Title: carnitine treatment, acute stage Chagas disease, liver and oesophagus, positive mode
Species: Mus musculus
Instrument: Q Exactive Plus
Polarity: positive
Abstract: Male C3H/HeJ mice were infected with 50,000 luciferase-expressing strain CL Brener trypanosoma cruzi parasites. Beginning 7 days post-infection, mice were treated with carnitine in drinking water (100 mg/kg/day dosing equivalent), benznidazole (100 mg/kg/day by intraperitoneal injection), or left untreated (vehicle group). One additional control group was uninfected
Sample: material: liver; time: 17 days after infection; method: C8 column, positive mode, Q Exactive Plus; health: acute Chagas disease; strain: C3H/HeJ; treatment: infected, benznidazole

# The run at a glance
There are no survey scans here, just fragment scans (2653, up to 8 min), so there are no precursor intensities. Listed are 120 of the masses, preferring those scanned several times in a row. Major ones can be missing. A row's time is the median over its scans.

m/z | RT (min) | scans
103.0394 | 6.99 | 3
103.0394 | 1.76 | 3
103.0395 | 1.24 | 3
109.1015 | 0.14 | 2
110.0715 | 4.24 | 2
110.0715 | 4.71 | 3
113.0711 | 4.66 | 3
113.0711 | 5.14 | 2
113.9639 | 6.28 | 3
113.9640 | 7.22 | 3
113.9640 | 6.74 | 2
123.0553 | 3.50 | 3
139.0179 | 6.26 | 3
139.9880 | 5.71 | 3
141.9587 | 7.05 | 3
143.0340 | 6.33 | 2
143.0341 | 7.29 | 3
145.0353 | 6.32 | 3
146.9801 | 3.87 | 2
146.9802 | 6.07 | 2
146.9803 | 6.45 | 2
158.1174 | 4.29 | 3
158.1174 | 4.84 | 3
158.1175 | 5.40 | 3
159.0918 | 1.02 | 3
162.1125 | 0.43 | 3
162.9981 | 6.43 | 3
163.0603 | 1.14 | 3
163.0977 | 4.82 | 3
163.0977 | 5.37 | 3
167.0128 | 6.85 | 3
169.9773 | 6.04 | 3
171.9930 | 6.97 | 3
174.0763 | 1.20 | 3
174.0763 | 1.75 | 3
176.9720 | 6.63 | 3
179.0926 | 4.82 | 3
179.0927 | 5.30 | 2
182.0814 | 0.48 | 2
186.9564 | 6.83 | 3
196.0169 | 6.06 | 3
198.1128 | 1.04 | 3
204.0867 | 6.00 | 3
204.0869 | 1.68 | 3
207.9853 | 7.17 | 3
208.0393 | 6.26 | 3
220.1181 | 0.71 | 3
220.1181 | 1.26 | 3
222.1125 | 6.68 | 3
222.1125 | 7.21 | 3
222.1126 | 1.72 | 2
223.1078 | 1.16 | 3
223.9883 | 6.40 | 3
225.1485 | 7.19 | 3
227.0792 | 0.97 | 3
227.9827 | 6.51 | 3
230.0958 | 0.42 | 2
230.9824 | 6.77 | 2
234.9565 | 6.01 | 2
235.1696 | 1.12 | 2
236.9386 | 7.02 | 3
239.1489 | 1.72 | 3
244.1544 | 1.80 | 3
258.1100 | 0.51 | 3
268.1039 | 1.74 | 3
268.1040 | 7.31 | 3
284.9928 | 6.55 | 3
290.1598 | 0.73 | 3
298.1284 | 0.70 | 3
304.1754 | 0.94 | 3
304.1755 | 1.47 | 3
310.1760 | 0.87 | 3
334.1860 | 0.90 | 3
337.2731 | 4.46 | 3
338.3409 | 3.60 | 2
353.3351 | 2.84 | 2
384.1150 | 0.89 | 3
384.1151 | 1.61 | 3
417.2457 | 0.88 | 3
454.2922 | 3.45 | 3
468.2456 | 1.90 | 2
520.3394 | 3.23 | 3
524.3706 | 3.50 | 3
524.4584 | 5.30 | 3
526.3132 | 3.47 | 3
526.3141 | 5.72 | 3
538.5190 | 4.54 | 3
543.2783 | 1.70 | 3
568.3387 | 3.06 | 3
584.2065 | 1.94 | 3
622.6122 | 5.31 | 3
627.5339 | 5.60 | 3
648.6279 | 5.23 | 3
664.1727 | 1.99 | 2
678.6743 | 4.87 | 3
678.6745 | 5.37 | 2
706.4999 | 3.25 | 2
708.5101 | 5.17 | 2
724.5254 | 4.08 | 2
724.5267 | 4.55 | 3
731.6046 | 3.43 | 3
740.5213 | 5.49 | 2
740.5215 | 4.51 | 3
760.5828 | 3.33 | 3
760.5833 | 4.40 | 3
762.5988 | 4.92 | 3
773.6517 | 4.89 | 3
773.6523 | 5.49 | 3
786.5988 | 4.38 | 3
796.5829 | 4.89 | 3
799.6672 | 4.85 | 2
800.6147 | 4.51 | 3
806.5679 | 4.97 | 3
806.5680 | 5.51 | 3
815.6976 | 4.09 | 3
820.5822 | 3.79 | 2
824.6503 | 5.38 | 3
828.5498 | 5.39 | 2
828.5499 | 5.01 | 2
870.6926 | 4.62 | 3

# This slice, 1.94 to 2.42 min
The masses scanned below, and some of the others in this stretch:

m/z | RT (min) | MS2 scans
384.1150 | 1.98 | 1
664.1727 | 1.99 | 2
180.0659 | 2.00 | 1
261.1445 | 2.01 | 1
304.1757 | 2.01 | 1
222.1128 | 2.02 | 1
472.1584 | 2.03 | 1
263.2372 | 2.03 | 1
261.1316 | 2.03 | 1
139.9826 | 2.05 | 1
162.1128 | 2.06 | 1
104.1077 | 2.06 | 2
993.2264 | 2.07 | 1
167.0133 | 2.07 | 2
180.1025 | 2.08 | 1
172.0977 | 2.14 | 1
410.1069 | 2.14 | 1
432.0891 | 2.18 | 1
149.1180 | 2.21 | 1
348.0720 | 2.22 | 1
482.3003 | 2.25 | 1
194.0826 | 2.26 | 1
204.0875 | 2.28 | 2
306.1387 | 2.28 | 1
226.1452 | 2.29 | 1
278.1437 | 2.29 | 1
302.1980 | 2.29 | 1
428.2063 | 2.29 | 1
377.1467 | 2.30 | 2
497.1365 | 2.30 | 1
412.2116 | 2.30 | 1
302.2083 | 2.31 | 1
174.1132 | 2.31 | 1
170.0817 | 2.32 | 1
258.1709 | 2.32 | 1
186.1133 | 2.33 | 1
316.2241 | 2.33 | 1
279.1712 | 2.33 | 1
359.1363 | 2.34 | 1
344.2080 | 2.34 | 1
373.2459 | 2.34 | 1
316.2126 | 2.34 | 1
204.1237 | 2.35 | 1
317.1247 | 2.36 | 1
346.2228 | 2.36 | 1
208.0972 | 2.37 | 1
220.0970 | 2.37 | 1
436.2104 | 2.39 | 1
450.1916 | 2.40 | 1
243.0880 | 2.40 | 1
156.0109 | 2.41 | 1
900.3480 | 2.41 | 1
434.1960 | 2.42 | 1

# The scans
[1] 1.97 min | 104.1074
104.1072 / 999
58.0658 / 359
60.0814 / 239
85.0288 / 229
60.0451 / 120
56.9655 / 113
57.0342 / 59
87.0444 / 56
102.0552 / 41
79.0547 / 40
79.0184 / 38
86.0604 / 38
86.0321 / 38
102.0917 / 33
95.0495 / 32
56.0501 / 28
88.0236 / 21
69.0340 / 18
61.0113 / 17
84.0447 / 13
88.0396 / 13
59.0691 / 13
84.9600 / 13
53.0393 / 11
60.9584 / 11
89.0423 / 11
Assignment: Best ion formula, uncertain: C5H14NO+. Estimated probability 0.83.
Annotated peaks: 56.0501 C3H6N+ | 57.0342 C3H5O+ | 58.0658 C3H8N+ loss of C2H6O | 60.0451 C2H6NO+ loss of C3H8 | 60.0814 C3H10N+ loss of C2H4O | 104.1072 C5H14NO+ (precursor)

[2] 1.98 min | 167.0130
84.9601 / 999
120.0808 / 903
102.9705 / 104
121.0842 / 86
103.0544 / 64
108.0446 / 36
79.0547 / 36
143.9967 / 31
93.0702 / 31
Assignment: Reads as calcium adduct ion (CaC5H7N2O2+). Estimated probability 0.86.

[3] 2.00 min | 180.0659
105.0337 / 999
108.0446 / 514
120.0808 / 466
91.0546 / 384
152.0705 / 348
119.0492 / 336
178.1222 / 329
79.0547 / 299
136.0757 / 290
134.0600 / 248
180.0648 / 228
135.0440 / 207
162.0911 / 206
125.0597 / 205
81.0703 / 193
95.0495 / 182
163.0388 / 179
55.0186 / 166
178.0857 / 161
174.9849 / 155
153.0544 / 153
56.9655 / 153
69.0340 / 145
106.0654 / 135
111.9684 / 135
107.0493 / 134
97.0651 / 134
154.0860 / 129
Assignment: C9H10NO3+; most likely C9H9NO3 as [M+H]+. No structure assigned. Estimated probability 0.84.
Annotated peaks: 55.0186 C3H3O+ loss of C6H7NO2 | 69.0340 C4H5O+ loss of C5H5NO2 | 79.0547 C6H7+ loss of C3H3NO3 | 81.0703 C6H9+ loss of C3HNO3 | 91.0546 C7H7+ loss of C2H3NO3 | 95.0495 C6H7O+ loss of C3H3NO2 | 97.0651 C6H9O+ loss of C3HNO2 | 105.0337 C7H5O+ loss of C2H5NO2 | 106.0654 C7H8N+ loss of C2H2O3 | 107.0493 C7H7O+ loss of C2H3NO2 | 108.0446 C6H6NO+ loss of C3H4O2 | 119.0492 C8H7O+ loss of CH3NO2 | 125.0597 C7H9O2+ loss of C2HNO | 134.0600 C8H8NO+ loss of CH2O2 | 135.0440 C8H7O2+ loss of CH3NO | 136.0757 C8H10NO+ loss of CO2 | 152.0705 C8H10NO2+ loss of CO | 153.0544 C8H9O3+ loss of HCN | 163.0388 C9H7O3+ loss of NH3 | 180.0648 C9H10NO3+ (precursor)

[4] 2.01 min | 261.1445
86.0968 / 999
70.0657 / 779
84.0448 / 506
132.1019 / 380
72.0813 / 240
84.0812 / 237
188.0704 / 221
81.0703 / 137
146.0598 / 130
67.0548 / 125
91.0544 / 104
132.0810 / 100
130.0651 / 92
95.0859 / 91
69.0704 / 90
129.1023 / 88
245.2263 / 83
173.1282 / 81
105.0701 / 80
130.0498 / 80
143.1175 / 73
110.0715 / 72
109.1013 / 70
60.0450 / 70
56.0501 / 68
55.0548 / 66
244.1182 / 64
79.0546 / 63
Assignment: Tentatively gamma-Glutamylleucine, CC(C)CC(NC(=O)CCC(N)C(=O)O)C(=O)O or a related isomer (C11H20N2O5, [M+H]+). Estimated probability 0.57. Likely class: Carboxylic acids and derivatives.
Possible structures for C11H20N2O5 [M+H]+ (probability): 21% gamma-Glutamylleucine, CC(C)CC(NC(=O)CCC(N)C(=O)O)C(=O)O | 17% gamma-Glu-Ile, CCC(C)C(NC(=O)CCC(N)C(=O)O)C(=O)O | 3% 2-[[(4S)-4-amino-4-carboxybutanoyl]amino]hexanoic acid, CCCCC(NC(=O)CCC(N)C(=O)O)C(=O)O | 59% other
Annotated peaks: 55.0548 C4H7+ | 56.0501 C3H6N+ | 60.0450 C2H6NO+ | 67.0548 C5H7+ loss of C6H14N2O5 | 69.0704 C5H9+ loss of C6H12N2O5 | 70.0657 C4H8N+ loss of C7H13NO5 | 72.0813 C4H10N+ loss of C7H11NO5 | 79.0546 C6H7+ loss of C5H14N2O5 | 81.0703 C6H9+ loss of C5H12N2O5 | 84.0448 C4H6NO+ loss of C7H15NO4 | 84.0812 C5H10N+ loss of C6H11NO5 | 86.0968 C5H12N+ loss of C6H9NO5 | 91.0544 C7H7+ | 95.0859 C7H11+ loss of C4H10N2O5 | 105.0701 C8H9+ | 109.1013 C8H13+ loss of C3H8N2O5 | 129.1023 C6H13N2O+ loss of C5H8O4 | 130.0498 C5H8NO3+ loss of C6H13NO2 | 130.0651 C9H8N+ | 132.0810 C9H10N+ | 132.1019 C6H14NO2+ loss of C5H7NO3 | 143.1175 C7H15N2O+ loss of C4H6O4 | 146.0598 C9H8NO+ | 173.1282 C8H17N2O2+ loss of C3H4O3 | 244.1182 C11H18NO5+ loss of NH3

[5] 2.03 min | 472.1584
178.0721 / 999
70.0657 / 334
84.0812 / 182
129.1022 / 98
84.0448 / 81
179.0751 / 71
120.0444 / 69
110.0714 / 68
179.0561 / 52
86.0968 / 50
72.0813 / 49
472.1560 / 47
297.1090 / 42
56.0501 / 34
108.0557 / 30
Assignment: Tentatively 10-Formyldihydrofolate, Nc1nc2c(c(=O)[nH]1)N=C(CN(C=O)c1ccc(C(=O)NC(CCC(=O)O)C(=O)O)cc1)CN2 (C20H21N7O7, [M+H]+). Estimated probability 0.66. Likely class: Carboxylic acids and derivatives.
Possible structures for C20H21N7O7 [M+H]+ (probability): 66% 10-Formyldihydrofolate, Nc1nc2c(c(=O)[nH]1)N=C(CN(C=O)c1ccc(C(=O)NC(CCC(=O)O)C(=O)O)cc1)CN2 | 7% Nc1nc2c(c(=O)[nH]1)N=C(CNc1ccc(C(=O)NC(CCC(=O)OC=O)C(=O)O)cc1)CN2 | 5% Nc1nc2c(c(=O)[nH]1)N(C=O)C(CNc1ccc(C(=O)NC(CCC(=O)O)C(=O)O)cc1)C=N2 | 4% Nc1nc2c(c(=O)[nH]1)N=C(CNc1ccc(C(=O)N(C=O)C(CCC(=O)O)C(=O)O)cc1)CN2 | 18% other
Annotated peaks: 70.0657 C4H8N+ | 72.0813 C4H10N+ | 84.0448 C4H6NO+ | 84.0812 C5H10N+ | 86.0968 C5H12N+ | 110.0714 C5H8N3+ | 120.0444 C7H6NO+ | 129.1022 C6H13N2O+ | 472.1560 C20H22N7O7+ (precursor)

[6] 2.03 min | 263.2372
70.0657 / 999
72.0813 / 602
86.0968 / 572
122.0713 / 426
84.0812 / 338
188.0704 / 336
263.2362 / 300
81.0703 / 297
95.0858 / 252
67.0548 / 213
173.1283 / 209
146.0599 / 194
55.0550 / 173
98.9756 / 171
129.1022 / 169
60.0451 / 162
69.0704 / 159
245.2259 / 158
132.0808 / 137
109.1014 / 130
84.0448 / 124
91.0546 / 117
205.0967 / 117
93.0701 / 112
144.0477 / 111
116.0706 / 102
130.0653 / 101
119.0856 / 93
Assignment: By mass alone: 119.0856 C9H11+, 109.1014 C8H13+, 95.0858 C7H11+, 93.0701 C7H9+, 91.0546 C7H7+, 81.0703 C6H9+, 69.0704 C5H9+, 67.0548 C5H7+, 60.0451 C2H6NO+, 55.0550 C4H7+. Formula: undetermined. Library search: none.

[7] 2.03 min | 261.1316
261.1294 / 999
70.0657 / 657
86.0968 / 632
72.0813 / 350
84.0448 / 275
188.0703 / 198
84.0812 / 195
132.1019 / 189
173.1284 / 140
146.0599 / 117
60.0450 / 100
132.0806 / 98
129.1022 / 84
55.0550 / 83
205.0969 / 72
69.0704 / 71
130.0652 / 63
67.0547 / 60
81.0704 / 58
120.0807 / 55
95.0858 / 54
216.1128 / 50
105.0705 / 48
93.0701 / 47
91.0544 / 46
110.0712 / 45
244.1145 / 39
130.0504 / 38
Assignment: By mass alone: 132.0806 C9H10N+, 120.0807 C8H10N+, 110.0712 C5H8N3+, 105.0705 C8H9+, 95.0858 C7H11+, 93.0701 C7H9+, 91.0544 C7H7+, 86.0968 C5H12N+, 84.0812 C5H10N+, 84.0448 C4H6NO+, 81.0704 C6H9+, 72.0813 C4H10N+, 70.0657 C4H8N+, 69.0704 C5H9+, 67.0547 C5H7+, 60.0450 C2H6NO+, 55.0550 C4H7+. Formula: undetermined. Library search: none.

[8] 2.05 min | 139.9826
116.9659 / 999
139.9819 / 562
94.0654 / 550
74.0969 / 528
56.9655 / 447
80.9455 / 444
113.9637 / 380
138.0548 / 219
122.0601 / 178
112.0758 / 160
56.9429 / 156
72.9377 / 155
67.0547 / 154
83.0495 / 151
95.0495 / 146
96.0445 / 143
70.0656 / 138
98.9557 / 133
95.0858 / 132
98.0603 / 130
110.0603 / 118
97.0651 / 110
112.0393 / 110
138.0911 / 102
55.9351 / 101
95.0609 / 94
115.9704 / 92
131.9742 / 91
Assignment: Reads as inorganic or metal-containing ion. This scan alone may not settle the call. Estimated probability 0.78.

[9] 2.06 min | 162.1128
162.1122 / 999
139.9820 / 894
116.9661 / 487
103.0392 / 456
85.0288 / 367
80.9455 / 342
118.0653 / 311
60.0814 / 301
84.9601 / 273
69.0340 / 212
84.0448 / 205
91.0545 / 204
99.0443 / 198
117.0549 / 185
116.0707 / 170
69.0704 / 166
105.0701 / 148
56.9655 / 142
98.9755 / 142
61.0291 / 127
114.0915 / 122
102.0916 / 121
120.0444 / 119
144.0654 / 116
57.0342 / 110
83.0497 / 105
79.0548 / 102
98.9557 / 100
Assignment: Best ion formula, uncertain: C7H16NO3+. This scan alone may not settle the call.

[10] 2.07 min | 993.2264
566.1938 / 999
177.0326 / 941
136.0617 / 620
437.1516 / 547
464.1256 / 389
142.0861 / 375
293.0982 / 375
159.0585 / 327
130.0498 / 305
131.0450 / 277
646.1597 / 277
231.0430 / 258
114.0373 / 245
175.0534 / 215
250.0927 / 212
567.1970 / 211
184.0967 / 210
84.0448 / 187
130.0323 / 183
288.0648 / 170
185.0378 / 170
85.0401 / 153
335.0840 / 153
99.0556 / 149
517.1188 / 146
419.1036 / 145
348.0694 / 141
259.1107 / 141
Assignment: By mass alone: 130.0498 C5H8NO3+, 99.0556 C4H7N2O+, 85.0401 C3H5N2O+, 84.0448 C4H6NO+. Formula: undetermined. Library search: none.

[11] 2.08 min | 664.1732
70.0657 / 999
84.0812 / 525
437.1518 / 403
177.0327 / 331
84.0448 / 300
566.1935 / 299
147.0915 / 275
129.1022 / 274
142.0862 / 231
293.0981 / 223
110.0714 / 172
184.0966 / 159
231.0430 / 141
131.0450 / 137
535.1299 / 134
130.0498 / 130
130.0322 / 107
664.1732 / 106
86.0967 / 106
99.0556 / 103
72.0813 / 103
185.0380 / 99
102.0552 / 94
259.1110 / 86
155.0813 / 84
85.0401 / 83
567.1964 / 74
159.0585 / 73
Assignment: By mass alone: 147.0915 C9H11N2+, 130.0498 C5H8NO3+, 110.0714 C5H8N3+, 102.0552 C4H8NO2+, 99.0556 C4H7N2O+, 86.0967 C5H12N+, 85.0401 C3H5N2O+, 84.0812 C5H10N+, 84.0448 C4H6NO+, 72.0813 C4H10N+, 70.0657 C4H8N+. Formula: undetermined. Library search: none.

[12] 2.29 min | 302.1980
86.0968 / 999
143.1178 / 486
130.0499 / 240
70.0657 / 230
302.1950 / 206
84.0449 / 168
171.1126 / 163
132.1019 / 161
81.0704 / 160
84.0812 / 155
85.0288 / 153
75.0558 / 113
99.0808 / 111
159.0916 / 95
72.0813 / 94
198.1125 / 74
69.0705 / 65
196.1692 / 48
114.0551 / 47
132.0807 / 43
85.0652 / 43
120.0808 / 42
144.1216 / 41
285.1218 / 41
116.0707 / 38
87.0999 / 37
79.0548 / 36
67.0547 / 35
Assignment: By mass alone: 159.0916 C10H11N2+, 130.0499 C5H8NO3+, 99.0808 C6H11O+, 86.0968 C5H12N+, 85.0288 C4H5O2+, 84.0812 C5H10N+, 84.0449 C4H6NO+, 81.0704 C6H9+, 75.0558 C2H7N2O+, 72.0813 C4H10N+, 70.0657 C4H8N+, 69.0705 C5H9+. Formula: undetermined. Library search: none.

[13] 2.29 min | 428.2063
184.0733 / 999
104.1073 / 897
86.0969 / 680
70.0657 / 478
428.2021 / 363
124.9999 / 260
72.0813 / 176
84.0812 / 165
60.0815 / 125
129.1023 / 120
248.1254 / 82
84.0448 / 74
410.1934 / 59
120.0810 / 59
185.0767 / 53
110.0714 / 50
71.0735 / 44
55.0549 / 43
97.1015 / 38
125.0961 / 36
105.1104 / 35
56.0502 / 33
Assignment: Probably LPC 9:1;O2, C17H34NO9P, as [M+H]+. Estimated probability 0.76.
Annotated peaks: 55.0549 C4H7+ | 60.0815 C3H10N+ | 70.0657 C4H8N+ | 72.0813 C4H10N+ | 84.0448 C4H6NO+ | 84.0812 C5H10N+ | 86.0969 C5H12N+ | 104.1073 C5H14NO+ | 120.0810 C8H10N+ | 124.9999 C2H6O4P+ | 184.0733 C5H15NO4P+ | 410.1934 C17H33NO8P+ loss of H2O | 428.2021 C17H35NO9P+ (precursor)

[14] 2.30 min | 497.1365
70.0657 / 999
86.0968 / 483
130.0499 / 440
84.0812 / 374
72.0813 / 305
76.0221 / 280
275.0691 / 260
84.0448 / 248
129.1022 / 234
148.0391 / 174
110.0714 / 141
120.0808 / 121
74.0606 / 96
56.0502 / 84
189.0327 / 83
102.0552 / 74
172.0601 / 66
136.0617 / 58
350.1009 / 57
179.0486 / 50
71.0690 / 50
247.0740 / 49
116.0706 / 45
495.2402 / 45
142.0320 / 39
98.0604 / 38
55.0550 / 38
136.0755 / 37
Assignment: By mass alone: 130.0499 C5H8NO3+, 120.0808 C8H10N+, 110.0714 C5H8N3+, 102.0552 C4H8NO2+, 86.0968 C5H12N+, 84.0812 C5H10N+, 84.0448 C4H6NO+, 74.0606 C3H8NO+, 72.0813 C4H10N+, 70.0657 C4H8N+, 56.0502 C3H6N+. Candidate ion formulas, none certain: C25H25N2O7S+, score 0.10. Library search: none.

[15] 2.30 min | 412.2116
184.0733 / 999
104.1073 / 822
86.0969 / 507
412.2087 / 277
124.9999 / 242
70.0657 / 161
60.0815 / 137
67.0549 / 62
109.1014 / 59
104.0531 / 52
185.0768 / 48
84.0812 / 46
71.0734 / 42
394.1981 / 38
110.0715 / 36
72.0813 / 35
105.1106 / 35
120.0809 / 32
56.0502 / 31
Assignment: Tentatively the lipid LPC 9:1;O (C17H34NO8P, [M+H]+). Estimated probability 0.75.
Annotated peaks: 60.0815 C3H10N+ | 67.0549 C5H7+ | 70.0657 C4H8N+ | 84.0812 C5H10N+ | 86.0969 C5H12N+ | 104.1073 C5H14NO+ | 109.1014 C8H13+ | 124.9999 C2H6O4P+ | 184.0733 C5H15NO4P+ | 412.2087 C17H35NO8P+ (precursor)

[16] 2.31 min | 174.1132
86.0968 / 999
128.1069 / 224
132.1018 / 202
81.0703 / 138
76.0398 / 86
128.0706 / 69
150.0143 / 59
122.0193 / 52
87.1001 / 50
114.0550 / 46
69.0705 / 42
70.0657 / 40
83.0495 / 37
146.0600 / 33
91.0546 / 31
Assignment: Tentatively N-acetyl-l-leucine, CC(=O)NC(CC(C)C)C(=O)O or a related isomer (C8H15NO3, [M+H]+). Estimated probability 0.60. Likely class: Carboxylic acids and derivatives.
Annotated peaks: 69.0705 C5H9+ loss of C3H7NO3 | 76.0398 C2H6NO2+ loss of C6H10O | 81.0703 C6H9+ loss of C2H7NO3 | 86.0968 C5H12N+ loss of C3H4O3 | 114.0550 C5H8NO2+ loss of C3H8O | 128.0706 C6H10NO2+ loss of C2H6O | 128.1069 C7H14NO+ loss of CH2O2 | 132.1018 C6H14NO2+ loss of C2H2O

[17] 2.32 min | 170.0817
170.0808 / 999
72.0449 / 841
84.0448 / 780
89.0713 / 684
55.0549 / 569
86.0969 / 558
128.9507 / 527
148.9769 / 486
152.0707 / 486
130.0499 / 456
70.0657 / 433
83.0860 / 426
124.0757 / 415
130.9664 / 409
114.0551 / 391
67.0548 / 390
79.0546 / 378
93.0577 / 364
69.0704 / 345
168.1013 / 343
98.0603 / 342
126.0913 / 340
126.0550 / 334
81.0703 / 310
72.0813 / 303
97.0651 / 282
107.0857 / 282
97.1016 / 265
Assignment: Best ion formula, uncertain: C8H12NO3+. Estimated probability 0.56.
Annotated peaks: 55.0549 C4H7+ loss of C4H5NO3 | 67.0548 C5H7+ loss of C3H5NO3 | 69.0704 C5H9+ loss of C3H3NO3 | 70.0657 C4H8N+ loss of C4H4O3 | 72.0449 C3H6NO+ loss of C5H6O2 | 72.0813 C4H10N+ loss of C4H2O3 | 79.0546 C6H7+ loss of C2H5NO3 | 81.0703 C6H9+ loss of C2H3NO3 | 83.0860 C6H11+ loss of C2HNO3 | 84.0448 C4H6NO+ loss of C4H6O2 | 86.0969 C5H12N+ loss of C3O3 | 93.0577 C6H7N+• | 97.0651 C6H9O+ loss of C2H3NO2 | 98.0603 C5H8NO+ loss of C3H4O2 | 114.0551 C5H8NO2+ loss of C3H4O | 124.0757 C7H10NO+ loss of CH2O2 | 126.0550 C6H8NO2+ loss of C2H4O | 126.0913 C7H12NO+ loss of CO2 | 130.0499 C5H8NO3+ loss of C3H4 | 152.0707 C8H10NO2+ loss of H2O | 170.0808 C8H12NO3+ (precursor)

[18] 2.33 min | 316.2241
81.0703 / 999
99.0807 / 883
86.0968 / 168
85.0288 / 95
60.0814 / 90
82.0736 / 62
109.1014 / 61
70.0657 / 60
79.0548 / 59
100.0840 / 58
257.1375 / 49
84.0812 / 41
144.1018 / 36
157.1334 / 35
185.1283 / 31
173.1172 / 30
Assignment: C15H30N3O4+; most likely C15H29N3O4 as [M+H]+. No structure assigned. This scan alone may not settle the call. Estimated probability 0.83.
Annotated peaks: 60.0814 C3H10N+ | 70.0657 C4H8N+ | 79.0548 C6H7+ | 81.0703 C6H9+ | 84.0812 C5H10N+ | 85.0288 C4H5O2+ | 86.0968 C5H12N+ | 99.0807 C6H11O+ | 109.1014 C8H13+

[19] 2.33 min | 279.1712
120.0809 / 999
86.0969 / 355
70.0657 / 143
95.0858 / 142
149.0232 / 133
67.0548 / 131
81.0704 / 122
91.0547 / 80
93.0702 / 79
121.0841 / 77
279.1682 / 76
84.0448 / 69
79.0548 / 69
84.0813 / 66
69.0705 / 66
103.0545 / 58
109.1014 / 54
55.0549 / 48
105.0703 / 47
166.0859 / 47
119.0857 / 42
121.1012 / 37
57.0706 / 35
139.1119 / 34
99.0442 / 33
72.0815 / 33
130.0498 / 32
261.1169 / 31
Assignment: Tentatively H-Leu-Phe-OH, CC(C)CC(N)C(=O)NC(Cc1ccccc1)C(=O)O or a related isomer (C15H22N2O3, [M+H]+). This scan alone may not settle the call. Estimated probability 0.52.
Possible structures for C15H22N2O3 [M+H]+ (probability): 23% H-Leu-Phe-OH, CC(C)CC(N)C(=O)NC(Cc1ccccc1)C(=O)O | 8% Phenylalanylisoleucine, CCC(C)C(NC(=O)C(N)Cc1ccccc1)C(=O)O | 6% H-Ile-Phe, CCC(C)C(N)C(=O)NC(Cc1ccccc1)C(=O)O | 63% other
Annotated peaks: 55.0549 C4H7+ | 67.0548 C5H7+ | 69.0705 C5H9+ | 70.0657 C4H8N+ | 79.0548 C6H7+ | 81.0704 C6H9+ loss of C9H14N2O3 | 84.0448 C4H6NO+ loss of C11H17NO2 | 84.0813 C5H10N+ loss of C10H13NO3 | 86.0969 C5H12N+ loss of C10H11NO3 | 91.0547 C7H7+ loss of C8H16N2O3 | 93.0702 C7H9+ loss of C8H14N2O3 | 95.0858 C7H11+ loss of C8H12N2O3 | 103.0545 C8H7+ loss of C7H16N2O3 | 105.0703 C8H9+ loss of C7H14N2O3 | 109.1014 C8H13+ loss of C7H10N2O3 | 119.0857 C9H11+ loss of C6H12N2O3 | 120.0809 C8H10N+ loss of C7H13NO3 | 149.0232 C8H5O3+ loss of C7H18N2 | 166.0859 C9H12NO2+ loss of C6H11NO | 279.1682 C15H23N2O3+ (precursor)

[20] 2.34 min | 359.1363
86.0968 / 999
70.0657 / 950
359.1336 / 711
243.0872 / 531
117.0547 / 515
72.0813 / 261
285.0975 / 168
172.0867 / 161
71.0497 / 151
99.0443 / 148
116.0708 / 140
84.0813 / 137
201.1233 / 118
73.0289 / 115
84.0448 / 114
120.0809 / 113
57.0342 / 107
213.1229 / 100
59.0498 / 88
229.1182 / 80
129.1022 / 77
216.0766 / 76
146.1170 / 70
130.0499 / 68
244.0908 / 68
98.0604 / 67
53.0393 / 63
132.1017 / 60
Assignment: Best ion formula, uncertain: C17H19N4O5+. This ion alone may not settle the call. Estimated probability 0.52.
Annotated peaks: 53.0393 C4H5+ | 57.0342 C3H5O+ | 59.0498 C3H7O+ | 70.0657 C4H8N+ | 71.0497 C4H7O+ | 72.0813 C4H10N+ | 73.0289 C3H5O2+ | 84.0448 C4H6NO+ | 84.0813 C5H10N+ | 86.0968 C5H12N+ | 98.0604 C5H8NO+ | 99.0443 C5H7O2+ | 116.0708 C5H10NO2+ | 117.0547 C5H9O3+ | 120.0809 C8H10N+ | 129.1022 C6H13N2O+ | 130.0499 C5H8NO3+ | 172.0867 C10H10N3+ loss of C7H9NO5 | 216.0766 C11H10N3O2+ loss of C6H9NO3 | 243.0872 C12H11N4O2+ loss of C5H8O3 | 285.0975 C14H13N4O3+ loss of C3H6O2 | 359.1336 C17H19N4O5+ (precursor)

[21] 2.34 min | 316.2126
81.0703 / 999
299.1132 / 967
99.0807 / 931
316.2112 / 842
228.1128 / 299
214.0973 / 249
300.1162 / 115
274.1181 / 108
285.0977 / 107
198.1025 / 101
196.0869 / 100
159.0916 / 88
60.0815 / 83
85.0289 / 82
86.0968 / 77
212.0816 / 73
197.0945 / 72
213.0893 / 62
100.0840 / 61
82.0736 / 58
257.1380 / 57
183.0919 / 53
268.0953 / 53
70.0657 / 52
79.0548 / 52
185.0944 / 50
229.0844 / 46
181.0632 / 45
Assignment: Best ion formula, uncertain: C16H30NO5+. This scan alone may not settle the call.

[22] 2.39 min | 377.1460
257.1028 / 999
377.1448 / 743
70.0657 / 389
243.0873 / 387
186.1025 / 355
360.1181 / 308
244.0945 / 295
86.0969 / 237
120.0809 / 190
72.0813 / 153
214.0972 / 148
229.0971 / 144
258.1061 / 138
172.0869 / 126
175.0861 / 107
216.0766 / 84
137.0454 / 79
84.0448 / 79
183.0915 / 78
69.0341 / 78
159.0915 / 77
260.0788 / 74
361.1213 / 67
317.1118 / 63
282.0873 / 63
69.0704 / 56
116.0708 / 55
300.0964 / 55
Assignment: Likely Riboflavin, Cc1cc2nc3c(=O)[nH]c(=O)nc-3n(CC(O)C(O)C(O)CO)c2cc1C (C17H20N4O6, [M+H]+). Estimated probability 0.72. Likely class: Pteridines and derivatives.
Possible structures for C17H20N4O6 [M+H]+ (probability): 72% Riboflavin, Cc1cc2nc3c(=O)[nH]c(=O)nc-3n(CC(O)C(O)C(O)CO)c2cc1C | 7% Cc1cc(CC(O)C(O)C(O)CO)c2nc3[nH]c(=O)[nH]c(=O)c3nc2c1C | 4% Cc1cc2nc(-c3nnco3)c(=O)n(CC(O)C(O)C(O)CO)c2cc1C | 3% Cc1ccc2nc3c(=O)[nH]c(=O)nc-3n(CC(O)C(O)C(O)CO)c2c1C | 14% other
Annotated peaks: 69.0341 C4H5O+ | 69.0704 C5H9+ | 70.0657 C4H8N+ | 72.0813 C4H10N+ | 84.0448 C4H6NO+ | 86.0969 C5H12N+ | 116.0708 C5H10NO2+ | 120.0809 C8H10N+ | 159.0915 C10H11N2+ | 172.0869 C10H10N3+ | 175.0861 C10H11N2O+ | 183.0915 C12H11N2+ loss of C5H10N2O6 | 186.1025 C11H12N3+ loss of C6H9NO6 | 214.0972 C12H12N3O+ loss of C5H9NO5 | 216.0766 C11H10N3O2+ loss of C6H11NO4 | 229.0971 C13H13N2O2+ loss of C4H8N2O4 | 282.0873 C15H12N3O3+ | 360.1181 C17H18N3O6+ loss of NH3 | 377.1448 C17H21N4O6+ (precursor)

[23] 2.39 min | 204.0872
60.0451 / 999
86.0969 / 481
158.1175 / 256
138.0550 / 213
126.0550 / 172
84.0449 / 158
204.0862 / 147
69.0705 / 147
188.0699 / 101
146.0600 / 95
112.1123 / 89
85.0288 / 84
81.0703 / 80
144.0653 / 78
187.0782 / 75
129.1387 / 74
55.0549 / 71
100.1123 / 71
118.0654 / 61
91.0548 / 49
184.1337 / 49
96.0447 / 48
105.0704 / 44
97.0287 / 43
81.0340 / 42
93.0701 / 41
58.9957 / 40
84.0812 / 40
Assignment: Best ion formula, uncertain: C8H14NO5+. Estimated probability 0.85.
Annotated peaks: 55.0549 C4H7+ loss of C4H7NO5 | 60.0451 C2H6NO+ loss of C6H8O4 | 69.0705 C5H9+ loss of C3H5NO5 | 81.0340 C5H5O+ loss of C3H9NO4 | 81.0703 C6H9+ loss of C2H5NO5 | 84.0449 C4H6NO+ loss of C4H8O4 | 85.0288 C4H5O2+ loss of C4H9NO3 | 86.0969 C5H12N+ loss of C3H2O5 | 91.0548 C7H7+ | 93.0701 C7H9+ loss of CH5NO5 | 96.0447 C5H6NO+ loss of C3H8O4 | 97.0287 C5H5O2+ loss of C3H9NO3 | 126.0550 C6H8NO2+ loss of C2H6O3 | 138.0550 C7H8NO2+ | 144.0653 C6H10NO3+ loss of C2H4O2 | 204.0862 C8H14NO5+ (precursor)

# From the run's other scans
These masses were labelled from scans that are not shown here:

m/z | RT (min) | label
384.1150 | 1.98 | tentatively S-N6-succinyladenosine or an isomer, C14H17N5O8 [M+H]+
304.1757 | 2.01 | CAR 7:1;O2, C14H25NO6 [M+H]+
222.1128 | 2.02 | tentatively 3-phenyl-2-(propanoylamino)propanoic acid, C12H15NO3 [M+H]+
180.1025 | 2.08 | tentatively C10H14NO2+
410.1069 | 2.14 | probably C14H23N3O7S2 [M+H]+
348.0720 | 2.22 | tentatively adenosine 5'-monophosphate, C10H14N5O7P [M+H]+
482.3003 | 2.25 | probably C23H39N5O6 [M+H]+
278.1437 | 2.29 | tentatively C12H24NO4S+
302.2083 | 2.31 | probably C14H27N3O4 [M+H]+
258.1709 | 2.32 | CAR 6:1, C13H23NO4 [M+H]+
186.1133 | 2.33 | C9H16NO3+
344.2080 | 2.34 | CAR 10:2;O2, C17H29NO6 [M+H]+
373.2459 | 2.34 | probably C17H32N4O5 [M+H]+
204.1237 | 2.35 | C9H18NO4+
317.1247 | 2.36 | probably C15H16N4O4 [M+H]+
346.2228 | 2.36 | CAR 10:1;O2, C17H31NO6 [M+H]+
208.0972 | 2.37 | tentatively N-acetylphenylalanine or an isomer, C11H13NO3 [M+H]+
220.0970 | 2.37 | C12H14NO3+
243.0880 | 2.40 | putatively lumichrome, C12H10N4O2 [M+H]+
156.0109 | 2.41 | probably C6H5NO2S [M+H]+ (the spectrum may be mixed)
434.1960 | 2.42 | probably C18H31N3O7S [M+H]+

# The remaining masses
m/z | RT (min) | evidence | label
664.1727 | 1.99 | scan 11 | not assigned
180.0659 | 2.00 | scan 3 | probably C9H9NO3 [M+H]+
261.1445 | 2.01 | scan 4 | tentatively gamma-Glutamylleucine or an isomer, C11H20N2O5 [M+H]+
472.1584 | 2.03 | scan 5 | tentatively 10-Formyldihydrofolate, C20H21N7O7 [M+H]+
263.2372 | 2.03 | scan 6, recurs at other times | not assigned (perhaps background, or a peak's tail)
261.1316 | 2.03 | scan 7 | not assigned
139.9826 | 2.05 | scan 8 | probably an inorganic or metal-containing ion
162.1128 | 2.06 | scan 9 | tentatively C7H16NO3+
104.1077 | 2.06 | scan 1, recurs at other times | tentatively C5H14NO+ (perhaps background, or a peak's tail)
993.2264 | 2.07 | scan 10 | not assigned
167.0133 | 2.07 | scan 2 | probably a calcium adduct ion
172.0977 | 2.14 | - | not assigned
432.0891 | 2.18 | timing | probably [M+Na]+ of the molecule that gives 410.1069 (C14H23N3O7S2)
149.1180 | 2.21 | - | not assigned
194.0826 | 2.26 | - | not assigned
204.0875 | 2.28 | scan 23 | tentatively C8H14NO5+
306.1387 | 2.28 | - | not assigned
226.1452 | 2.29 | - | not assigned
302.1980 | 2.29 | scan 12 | not assigned
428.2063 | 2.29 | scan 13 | likely LPC 9:1;O2, C17H34NO9P [M+H]+
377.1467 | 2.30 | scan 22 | likely Riboflavin, C17H20N4O6 [M+H]+
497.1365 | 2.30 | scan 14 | not assigned
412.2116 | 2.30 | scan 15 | tentatively LPC 9:1;O, C17H34NO8P [M+H]+
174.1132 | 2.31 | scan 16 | tentatively N-acetyl-l-leucine or an isomer, C8H15NO3 [M+H]+
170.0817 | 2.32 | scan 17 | tentatively C8H12NO3+
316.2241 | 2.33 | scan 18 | probably C15H29N3O4 [M+H]+
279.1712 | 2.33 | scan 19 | tentatively H-Leu-Phe-OH or an isomer, C15H22N2O3 [M+H]+
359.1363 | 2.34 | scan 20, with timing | probably [M+H-H2O]+ of the molecule that gives 377.1467 (likely Riboflavin)
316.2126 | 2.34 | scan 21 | tentatively C16H30NO5+
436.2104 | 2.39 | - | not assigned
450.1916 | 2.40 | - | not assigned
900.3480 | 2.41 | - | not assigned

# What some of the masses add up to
- At 2.14 min, 2 masses probably come from one molecule, C14H23N3O7S2: 410.1069 [M+H]+ and 432.0891 [M+Na]+.
- At 2.30 min, 2 masses probably come from one molecule, likely Riboflavin (C17H20N4O6): 377.1467 [M+H]+ and 359.1363 [M+H-H2O]+.